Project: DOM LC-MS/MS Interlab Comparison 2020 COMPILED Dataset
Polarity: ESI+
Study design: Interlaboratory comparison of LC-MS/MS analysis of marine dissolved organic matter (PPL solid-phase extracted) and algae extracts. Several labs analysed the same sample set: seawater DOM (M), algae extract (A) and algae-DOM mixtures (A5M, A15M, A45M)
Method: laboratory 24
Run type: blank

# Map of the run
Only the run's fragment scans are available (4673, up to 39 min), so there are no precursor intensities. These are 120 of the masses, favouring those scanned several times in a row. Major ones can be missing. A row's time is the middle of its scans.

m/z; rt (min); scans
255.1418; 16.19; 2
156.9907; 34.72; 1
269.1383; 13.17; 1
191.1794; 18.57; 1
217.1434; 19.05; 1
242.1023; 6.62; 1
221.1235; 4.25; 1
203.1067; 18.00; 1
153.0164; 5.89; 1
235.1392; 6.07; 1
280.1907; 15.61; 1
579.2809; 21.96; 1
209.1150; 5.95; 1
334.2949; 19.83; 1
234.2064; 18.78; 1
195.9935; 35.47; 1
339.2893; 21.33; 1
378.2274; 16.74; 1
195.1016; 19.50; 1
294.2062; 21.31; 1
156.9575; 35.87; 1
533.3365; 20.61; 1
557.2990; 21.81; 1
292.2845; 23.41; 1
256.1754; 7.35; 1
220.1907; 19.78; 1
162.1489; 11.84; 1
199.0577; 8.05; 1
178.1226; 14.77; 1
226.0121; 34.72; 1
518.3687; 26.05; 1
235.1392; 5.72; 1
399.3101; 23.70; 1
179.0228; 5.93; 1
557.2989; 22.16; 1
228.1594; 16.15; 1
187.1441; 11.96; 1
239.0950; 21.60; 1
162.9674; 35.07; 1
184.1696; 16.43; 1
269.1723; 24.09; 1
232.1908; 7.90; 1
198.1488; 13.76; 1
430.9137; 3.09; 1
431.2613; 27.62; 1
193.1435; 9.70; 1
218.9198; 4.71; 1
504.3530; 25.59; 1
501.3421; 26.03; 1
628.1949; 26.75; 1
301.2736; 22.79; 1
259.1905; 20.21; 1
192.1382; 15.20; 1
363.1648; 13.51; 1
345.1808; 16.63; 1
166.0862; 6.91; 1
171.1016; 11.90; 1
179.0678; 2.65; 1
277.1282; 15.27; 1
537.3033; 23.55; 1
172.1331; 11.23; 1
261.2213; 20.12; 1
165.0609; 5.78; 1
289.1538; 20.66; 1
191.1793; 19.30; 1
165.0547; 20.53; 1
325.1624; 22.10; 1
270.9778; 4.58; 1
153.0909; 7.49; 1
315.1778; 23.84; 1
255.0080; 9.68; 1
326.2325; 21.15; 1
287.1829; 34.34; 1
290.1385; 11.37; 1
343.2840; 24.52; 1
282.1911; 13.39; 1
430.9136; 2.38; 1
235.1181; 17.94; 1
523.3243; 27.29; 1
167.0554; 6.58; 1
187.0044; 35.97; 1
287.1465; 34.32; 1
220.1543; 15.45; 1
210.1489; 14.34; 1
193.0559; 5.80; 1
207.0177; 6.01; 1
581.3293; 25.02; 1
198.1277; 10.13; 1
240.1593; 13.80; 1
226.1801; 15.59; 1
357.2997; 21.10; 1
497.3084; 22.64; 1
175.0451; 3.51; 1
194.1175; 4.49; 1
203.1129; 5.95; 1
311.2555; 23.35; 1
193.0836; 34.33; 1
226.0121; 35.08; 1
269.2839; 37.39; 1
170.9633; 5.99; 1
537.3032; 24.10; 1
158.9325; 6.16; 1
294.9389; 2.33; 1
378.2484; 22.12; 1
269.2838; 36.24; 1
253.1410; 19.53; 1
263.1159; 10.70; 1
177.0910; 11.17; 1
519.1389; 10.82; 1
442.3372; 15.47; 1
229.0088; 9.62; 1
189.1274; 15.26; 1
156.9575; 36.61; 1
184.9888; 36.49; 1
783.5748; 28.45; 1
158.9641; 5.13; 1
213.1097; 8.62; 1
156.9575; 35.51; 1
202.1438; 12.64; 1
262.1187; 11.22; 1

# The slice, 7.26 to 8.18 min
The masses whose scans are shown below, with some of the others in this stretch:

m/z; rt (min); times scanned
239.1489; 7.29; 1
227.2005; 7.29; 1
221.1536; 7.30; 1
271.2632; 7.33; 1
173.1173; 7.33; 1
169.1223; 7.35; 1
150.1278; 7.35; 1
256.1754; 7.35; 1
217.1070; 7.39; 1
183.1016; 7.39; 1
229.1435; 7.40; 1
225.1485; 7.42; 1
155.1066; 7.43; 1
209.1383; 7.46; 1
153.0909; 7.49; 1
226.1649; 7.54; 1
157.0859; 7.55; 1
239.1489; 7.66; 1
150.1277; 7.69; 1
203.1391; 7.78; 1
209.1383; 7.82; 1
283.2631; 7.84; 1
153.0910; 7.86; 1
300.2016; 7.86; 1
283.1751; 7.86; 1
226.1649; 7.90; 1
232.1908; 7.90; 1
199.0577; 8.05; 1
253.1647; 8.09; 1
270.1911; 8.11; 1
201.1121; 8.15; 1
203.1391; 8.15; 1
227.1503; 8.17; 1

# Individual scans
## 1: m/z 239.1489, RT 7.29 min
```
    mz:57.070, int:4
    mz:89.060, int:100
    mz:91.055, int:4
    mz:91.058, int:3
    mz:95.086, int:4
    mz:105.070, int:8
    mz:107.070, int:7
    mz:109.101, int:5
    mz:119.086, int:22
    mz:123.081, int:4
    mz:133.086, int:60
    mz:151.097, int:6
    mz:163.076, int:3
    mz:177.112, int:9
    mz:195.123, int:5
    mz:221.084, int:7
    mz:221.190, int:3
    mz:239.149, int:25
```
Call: [M+H]+ of C10H22O6, probably pentaethylene glycol, OCCOCCOCCOCCOCCO.
Possible structures for C10H22O6 [M+H]+ (probability):
  0.86 pentaethylene glycol, OCCOCCOCCOCCOCCO
  0.14 something else

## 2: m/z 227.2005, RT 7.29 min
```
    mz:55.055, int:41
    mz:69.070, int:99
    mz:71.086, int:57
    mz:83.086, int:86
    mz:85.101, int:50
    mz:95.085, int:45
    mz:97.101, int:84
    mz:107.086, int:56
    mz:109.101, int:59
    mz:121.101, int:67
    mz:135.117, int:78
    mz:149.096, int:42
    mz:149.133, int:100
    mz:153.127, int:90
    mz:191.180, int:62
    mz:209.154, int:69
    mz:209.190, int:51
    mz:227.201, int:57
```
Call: Ion C14H27O2+, likely [M+H]+ of C14H26O2; structure open.

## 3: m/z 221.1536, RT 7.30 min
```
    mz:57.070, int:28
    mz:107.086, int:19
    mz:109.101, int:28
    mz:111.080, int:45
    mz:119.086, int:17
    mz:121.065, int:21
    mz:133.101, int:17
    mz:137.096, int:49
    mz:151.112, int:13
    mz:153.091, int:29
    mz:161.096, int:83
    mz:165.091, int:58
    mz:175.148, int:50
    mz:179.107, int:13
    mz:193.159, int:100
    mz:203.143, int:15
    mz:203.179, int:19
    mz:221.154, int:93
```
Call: Ion C14H21O2+, likely [M+H]+ of C14H20O2; structure open.
Possible structures for C14H20O2 [M+H]+ (probability):
  0.16 2,6-Di-tert-butyl-1,4-benzoquinone, CC(C)(C)C1=CC(=O)C=C(C(C)(C)C)C1=O
  0.07 3,5-Di-tert-butyl-o-benzoquinone, CC(C)(C)C1=CC(=O)C(=O)C(C(C)(C)C)=C1
  0.05 CC(C)(C)C1=CC(=O)C(C(C)(C)C)=CC1=O
  0.72 something else

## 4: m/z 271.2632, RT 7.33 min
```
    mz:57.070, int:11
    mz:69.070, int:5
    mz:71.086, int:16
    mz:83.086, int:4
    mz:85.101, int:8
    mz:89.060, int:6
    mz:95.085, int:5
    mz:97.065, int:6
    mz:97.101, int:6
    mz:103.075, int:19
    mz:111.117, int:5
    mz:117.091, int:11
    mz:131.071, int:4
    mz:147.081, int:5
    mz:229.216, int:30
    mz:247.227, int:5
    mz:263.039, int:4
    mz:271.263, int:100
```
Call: Ion C17H35O2+, likely [M+H]+ of C17H34O2; structure open.
Possible structures for C17H34O2 [M+H]+ (probability):
  0.19 Isopropyl myristate, CCCCCCCCCCCCCC(=O)OC(C)C
  0.06 Propyl tetradecanoate, CCCCCCCCCCCCCC(=O)OCCC
  0.75 something else

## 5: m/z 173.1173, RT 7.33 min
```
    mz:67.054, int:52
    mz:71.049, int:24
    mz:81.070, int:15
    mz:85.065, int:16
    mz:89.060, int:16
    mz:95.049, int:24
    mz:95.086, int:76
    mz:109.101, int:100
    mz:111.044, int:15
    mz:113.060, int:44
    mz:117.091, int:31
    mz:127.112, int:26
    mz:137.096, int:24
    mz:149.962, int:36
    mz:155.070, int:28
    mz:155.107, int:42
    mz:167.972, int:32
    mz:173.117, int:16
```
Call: Composition C9H17O3+; not identified further.

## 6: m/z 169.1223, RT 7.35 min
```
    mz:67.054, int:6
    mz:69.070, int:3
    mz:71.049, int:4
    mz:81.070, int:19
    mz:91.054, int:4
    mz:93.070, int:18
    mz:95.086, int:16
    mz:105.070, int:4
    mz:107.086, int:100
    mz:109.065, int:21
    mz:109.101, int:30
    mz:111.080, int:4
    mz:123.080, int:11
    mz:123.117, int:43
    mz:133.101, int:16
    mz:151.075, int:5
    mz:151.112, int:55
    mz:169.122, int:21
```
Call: Ion C10H17O2+, likely [M+H]+ of C10H16O2; structure open.

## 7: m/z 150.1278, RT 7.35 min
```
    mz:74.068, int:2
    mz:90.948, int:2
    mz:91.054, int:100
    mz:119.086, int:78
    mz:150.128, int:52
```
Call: Composition C10H16N+; not identified further. Likely class: Benzene and substituted derivatives.

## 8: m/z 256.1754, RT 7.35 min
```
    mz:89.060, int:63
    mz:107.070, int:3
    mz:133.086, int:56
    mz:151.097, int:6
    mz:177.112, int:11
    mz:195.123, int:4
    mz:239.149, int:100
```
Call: Appears at about the same time as scan 1, and the two masses fit one molecule, C10H22O6, as [M+H]+ there and [M+NH4]+ here. pentaethylene glycol, OCCOCCOCCOCCOCCO; C10H22O6, [M+NH4]+. No standard was run.
Possible structures for C10H22O6 [M+NH4]+ (probability):
  0.91 pentaethylene glycol, OCCOCCOCCOCCOCCO
  0.09 something else

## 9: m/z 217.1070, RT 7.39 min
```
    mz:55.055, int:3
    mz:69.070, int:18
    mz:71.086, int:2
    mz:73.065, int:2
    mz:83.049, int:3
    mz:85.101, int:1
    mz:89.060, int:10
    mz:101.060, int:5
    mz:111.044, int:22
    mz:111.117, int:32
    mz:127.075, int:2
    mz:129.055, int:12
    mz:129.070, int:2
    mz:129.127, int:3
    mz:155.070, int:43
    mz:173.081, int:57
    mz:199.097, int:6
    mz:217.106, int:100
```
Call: Best ion formula, uncertain: C10H17O5+.

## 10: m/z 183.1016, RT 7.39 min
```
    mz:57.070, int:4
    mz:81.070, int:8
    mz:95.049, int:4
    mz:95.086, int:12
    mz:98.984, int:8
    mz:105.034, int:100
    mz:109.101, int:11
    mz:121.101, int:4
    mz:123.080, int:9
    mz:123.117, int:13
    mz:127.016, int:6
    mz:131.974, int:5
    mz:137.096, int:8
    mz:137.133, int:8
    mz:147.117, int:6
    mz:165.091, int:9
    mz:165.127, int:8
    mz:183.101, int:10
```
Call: Composition C10H15O3+; not identified further.

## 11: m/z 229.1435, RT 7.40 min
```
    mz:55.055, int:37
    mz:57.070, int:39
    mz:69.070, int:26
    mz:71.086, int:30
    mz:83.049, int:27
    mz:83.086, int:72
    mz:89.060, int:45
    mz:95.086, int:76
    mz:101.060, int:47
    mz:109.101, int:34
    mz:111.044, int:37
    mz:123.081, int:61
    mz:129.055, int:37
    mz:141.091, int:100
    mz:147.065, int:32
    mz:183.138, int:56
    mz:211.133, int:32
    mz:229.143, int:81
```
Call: Ion C12H21O4+, likely [M+H]+ of C12H20O4; structure open.

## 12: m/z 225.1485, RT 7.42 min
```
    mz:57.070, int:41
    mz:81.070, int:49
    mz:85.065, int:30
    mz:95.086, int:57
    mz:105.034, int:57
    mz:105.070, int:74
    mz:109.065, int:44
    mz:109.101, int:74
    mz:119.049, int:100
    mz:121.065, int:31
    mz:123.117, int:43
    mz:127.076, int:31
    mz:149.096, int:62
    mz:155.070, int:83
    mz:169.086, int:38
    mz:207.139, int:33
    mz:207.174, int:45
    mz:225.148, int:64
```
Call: Composition C13H21O3+; not identified further.

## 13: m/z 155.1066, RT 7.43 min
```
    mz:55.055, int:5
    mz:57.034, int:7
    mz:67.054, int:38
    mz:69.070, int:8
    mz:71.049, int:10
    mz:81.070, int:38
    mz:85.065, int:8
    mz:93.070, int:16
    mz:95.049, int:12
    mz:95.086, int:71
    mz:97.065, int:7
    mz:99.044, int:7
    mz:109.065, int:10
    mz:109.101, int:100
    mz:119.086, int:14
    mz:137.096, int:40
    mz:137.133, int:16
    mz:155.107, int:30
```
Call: Composition C9H15O2+; not identified further.

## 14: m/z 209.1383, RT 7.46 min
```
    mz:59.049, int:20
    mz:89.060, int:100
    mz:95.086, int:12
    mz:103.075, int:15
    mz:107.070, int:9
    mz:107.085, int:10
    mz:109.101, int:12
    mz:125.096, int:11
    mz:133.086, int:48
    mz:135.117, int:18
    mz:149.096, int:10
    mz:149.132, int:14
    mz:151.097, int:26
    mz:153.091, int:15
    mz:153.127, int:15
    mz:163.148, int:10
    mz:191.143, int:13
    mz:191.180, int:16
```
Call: Ion C9H21O5+, likely [M+H]+ of C9H20O5; structure open. Likely class: Organooxygen compounds.

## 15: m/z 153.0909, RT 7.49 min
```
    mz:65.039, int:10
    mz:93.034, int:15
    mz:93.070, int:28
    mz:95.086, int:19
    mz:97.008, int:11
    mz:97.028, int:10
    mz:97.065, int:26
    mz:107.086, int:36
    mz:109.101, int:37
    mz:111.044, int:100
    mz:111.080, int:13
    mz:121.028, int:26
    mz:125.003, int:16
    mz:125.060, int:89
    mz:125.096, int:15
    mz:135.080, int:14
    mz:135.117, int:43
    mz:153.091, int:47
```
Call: Composition C9H13O2+; not identified further.

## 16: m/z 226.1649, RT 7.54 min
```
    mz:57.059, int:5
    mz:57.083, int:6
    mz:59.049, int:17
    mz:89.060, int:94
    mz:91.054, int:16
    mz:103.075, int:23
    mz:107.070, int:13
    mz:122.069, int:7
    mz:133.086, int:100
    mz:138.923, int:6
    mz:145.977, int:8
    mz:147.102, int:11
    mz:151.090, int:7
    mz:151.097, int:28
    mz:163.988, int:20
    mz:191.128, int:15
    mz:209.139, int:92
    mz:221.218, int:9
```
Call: Ion C9H24NO5+, likely [M+NH4]+ of C9H20O5; structure open. Likely class: Organooxygen compounds.
Possible structures for C9H20O5 [M+NH4]+ (probability):
  0.45 COCCOCCOCCOCCO
  0.05 3-[2-[2-(2-hydroxyethoxy)ethoxy]ethoxy]propan-1-ol, OCCCOCCOCCOCCO (in silico)
  0.03 1-[2-[2-(2-hydroxyethoxy)ethoxy]ethoxy]propan-2-ol, CC(O)COCCOCCOCCO (in silico)
  0.47 something else

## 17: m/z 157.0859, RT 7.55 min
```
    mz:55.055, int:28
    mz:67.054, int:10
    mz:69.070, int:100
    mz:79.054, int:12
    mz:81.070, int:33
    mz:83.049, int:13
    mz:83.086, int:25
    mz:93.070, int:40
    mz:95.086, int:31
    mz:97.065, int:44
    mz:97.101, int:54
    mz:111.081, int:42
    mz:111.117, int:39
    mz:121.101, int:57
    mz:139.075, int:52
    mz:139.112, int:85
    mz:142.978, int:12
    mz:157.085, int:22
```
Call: Composition C8H13O3+; not identified further.

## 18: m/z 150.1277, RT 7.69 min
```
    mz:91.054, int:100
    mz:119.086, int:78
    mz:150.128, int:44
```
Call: Composition C10H16N+; not identified further. Likely class: Benzene and substituted derivatives.

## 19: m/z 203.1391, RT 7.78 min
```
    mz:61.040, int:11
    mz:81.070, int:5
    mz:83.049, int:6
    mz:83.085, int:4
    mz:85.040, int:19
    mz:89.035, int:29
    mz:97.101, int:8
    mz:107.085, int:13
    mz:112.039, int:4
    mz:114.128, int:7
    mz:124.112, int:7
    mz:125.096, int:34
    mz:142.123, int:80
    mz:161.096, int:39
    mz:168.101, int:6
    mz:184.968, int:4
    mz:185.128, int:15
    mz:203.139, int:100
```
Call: Composition C9H19N2O3+; not identified further.

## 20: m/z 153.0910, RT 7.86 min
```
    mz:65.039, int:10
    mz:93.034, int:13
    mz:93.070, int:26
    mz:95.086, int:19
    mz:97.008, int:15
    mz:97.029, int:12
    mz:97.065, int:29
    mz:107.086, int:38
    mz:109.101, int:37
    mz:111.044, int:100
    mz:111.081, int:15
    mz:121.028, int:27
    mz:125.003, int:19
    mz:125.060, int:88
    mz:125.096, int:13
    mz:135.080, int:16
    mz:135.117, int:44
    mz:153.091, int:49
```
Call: Composition C9H13O2+; not identified further.

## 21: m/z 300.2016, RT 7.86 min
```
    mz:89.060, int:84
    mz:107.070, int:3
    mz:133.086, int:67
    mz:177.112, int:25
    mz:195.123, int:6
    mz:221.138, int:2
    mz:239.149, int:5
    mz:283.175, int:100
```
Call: Hexaethylene glycol, OCCOCCOCCOCCOCCOCCO; C12H26O7, [M+NH4]+. No standard was run. Likely class: Organooxygen compounds.
Possible structures for C12H26O7 [M+NH4]+ (probability):
  0.94 Hexaethylene glycol, OCCOCCOCCOCCOCCOCCO
  0.06 something else

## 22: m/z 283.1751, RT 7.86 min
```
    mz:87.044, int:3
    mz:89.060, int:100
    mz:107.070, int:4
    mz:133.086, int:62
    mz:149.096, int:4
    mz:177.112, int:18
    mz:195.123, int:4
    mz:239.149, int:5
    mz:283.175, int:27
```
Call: Elutes with scan 21, and together they fit one molecule, C12H26O7, as [M+NH4]+ there and [M+H]+ here. [M+H]+, C12H26O7, C(CO)OCCOCCOCCOCCOCCO, Hexaethylene glycol [level 2]. Belongs to Organic oxygen compounds > Organooxygen compounds.

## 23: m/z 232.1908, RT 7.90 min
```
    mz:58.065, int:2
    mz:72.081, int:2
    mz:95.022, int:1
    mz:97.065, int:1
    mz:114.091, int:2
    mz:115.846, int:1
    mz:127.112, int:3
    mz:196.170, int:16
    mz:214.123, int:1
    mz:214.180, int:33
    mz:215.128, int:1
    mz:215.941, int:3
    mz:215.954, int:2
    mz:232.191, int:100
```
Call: Ion C12H26NO3+, likely [M+H]+ of C12H25NO3; structure open.
Possible structures for C12H25NO3 [M+H]+ (probability):
  0.16 6-(6-hydroxyhexylamino)hexanoic acid, O=C(O)CCCCCNCCCCCCO
  0.03 CC(O)CNCCCCCCCCC(=O)O (in silico)
  0.81 something else

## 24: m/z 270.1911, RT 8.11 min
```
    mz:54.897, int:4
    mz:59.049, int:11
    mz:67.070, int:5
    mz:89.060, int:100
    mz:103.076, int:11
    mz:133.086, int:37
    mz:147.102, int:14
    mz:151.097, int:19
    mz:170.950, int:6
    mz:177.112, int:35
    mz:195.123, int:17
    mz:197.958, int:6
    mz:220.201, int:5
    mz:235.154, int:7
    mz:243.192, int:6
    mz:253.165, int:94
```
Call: Ion C11H28NO6+, likely [M+NH4]+ of C11H24O6; structure open. Likely class: Organooxygen compounds.
Possible structures for C11H24O6 [M+NH4]+ (probability):
  0.10 CC(CO)OCCOCCOCCOCCO (in silico)
  0.10 CC(O)COCCOCCOCCOCCO
  0.07 2,5,8,11,14-Pentaoxahexadecan-16-ol, COCCOCCOCCOCCOCCO
  0.73 something else

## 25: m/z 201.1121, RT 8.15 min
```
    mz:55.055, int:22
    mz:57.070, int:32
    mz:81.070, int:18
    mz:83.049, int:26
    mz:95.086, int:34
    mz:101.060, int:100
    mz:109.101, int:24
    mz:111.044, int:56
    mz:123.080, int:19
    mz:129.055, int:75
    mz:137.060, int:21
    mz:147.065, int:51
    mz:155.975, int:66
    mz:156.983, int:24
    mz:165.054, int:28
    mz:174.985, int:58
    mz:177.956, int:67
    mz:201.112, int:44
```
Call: Composition C10H17O4+; not identified further.

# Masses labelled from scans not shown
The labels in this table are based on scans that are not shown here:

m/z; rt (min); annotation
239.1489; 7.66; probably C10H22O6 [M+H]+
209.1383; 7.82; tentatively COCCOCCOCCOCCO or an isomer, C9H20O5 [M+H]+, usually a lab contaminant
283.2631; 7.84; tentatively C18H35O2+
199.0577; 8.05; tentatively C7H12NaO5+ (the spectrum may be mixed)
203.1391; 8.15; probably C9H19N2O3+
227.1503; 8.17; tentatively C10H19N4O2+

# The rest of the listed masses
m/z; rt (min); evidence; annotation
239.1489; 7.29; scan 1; likely pentaethylene glycol, C10H22O6 [M+H]+, usually a lab contaminant
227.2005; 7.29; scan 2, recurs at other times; probably C14H26O2 [M+H]+ (perhaps background, or a peak's tail)
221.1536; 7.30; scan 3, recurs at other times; probably C14H20O2 [M+H]+ (perhaps background, or a peak's tail)
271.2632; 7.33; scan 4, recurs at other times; probably C17H34O2 [M+H]+ (perhaps background, or a peak's tail)
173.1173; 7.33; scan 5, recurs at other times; C9H17O3+ (perhaps background, or a peak's tail)
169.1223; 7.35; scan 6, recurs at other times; probably C10H16O2 [M+H]+ (perhaps background, or a peak's tail)
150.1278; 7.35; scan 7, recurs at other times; C10H16N+ (perhaps background, or a peak's tail)
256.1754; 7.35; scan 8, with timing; probably [M+NH4]+ of the molecule that gives 239.1489 (likely pentaethylene glycol), usually a lab contaminant
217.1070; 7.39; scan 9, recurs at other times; tentatively C10H17O5+ (perhaps background, or a peak's tail)
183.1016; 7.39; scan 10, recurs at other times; C10H15O3+ (perhaps background, or a peak's tail)
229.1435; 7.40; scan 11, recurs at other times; probably C12H20O4 [M+H]+ (perhaps background, or a peak's tail)
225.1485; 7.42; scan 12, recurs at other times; C13H21O3+ (perhaps background, or a peak's tail)
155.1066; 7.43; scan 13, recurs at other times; C9H15O2+ (perhaps background, or a peak's tail)
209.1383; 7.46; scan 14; probably C9H20O5 [M+H]+
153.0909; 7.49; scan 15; C9H13O2+
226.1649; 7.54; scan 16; probably C9H20O5 [M+NH4]+
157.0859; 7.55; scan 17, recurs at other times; C8H13O3+ (perhaps background, or a peak's tail)
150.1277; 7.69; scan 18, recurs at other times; C10H16N+ (perhaps background, or a peak's tail)
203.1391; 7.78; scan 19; C9H19N2O3+
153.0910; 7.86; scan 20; C9H13O2+
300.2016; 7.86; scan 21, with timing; probably [M+NH4]+ of the molecule that gives 283.1751 (putatively Hexaethylene glycol), usually a lab contaminant
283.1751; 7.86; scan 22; putatively Hexaethylene glycol, C12H26O7 [M+H]+, usually a lab contaminant
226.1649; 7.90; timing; probably [M+NH4]+ of the molecule that gives 209.1383 (tentatively COCCOCCOCCOCCO or an isomer), usually a lab contaminant
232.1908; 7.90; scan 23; probably C12H25NO3 [M+H]+
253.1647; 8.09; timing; probably [M+H]+ of the molecule that gives 270.1911 (C11H24O6)
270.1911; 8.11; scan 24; probably C11H24O6 [M+NH4]+
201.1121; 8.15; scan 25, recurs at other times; C10H17O4+ (perhaps background, or a peak's tail)

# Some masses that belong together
- At 7.29 min, 2 masses probably come from one molecule, likely pentaethylene glycol (C10H22O6), usually a lab contaminant: 239.1489 [M+H]+ and 256.1754 [M+NH4]+.
- At 7.82 min, 2 masses probably come from one molecule, tentatively COCCOCCOCCOCCO or an isomer (C9H20O5), usually a lab contaminant: 209.1383 [M+H]+ and 226.1649 [M+NH4]+.
- At 7.86 min, 2 masses probably come from one molecule, putatively Hexaethylene glycol (C12H26O7), usually a lab contaminant: 283.1751 [M+H]+ and 300.2016 [M+NH4]+.
- At 8.11 min, 2 masses probably come from one molecule, C11H24O6: 270.1911 [M+NH4]+ and 253.1647 [M+H]+.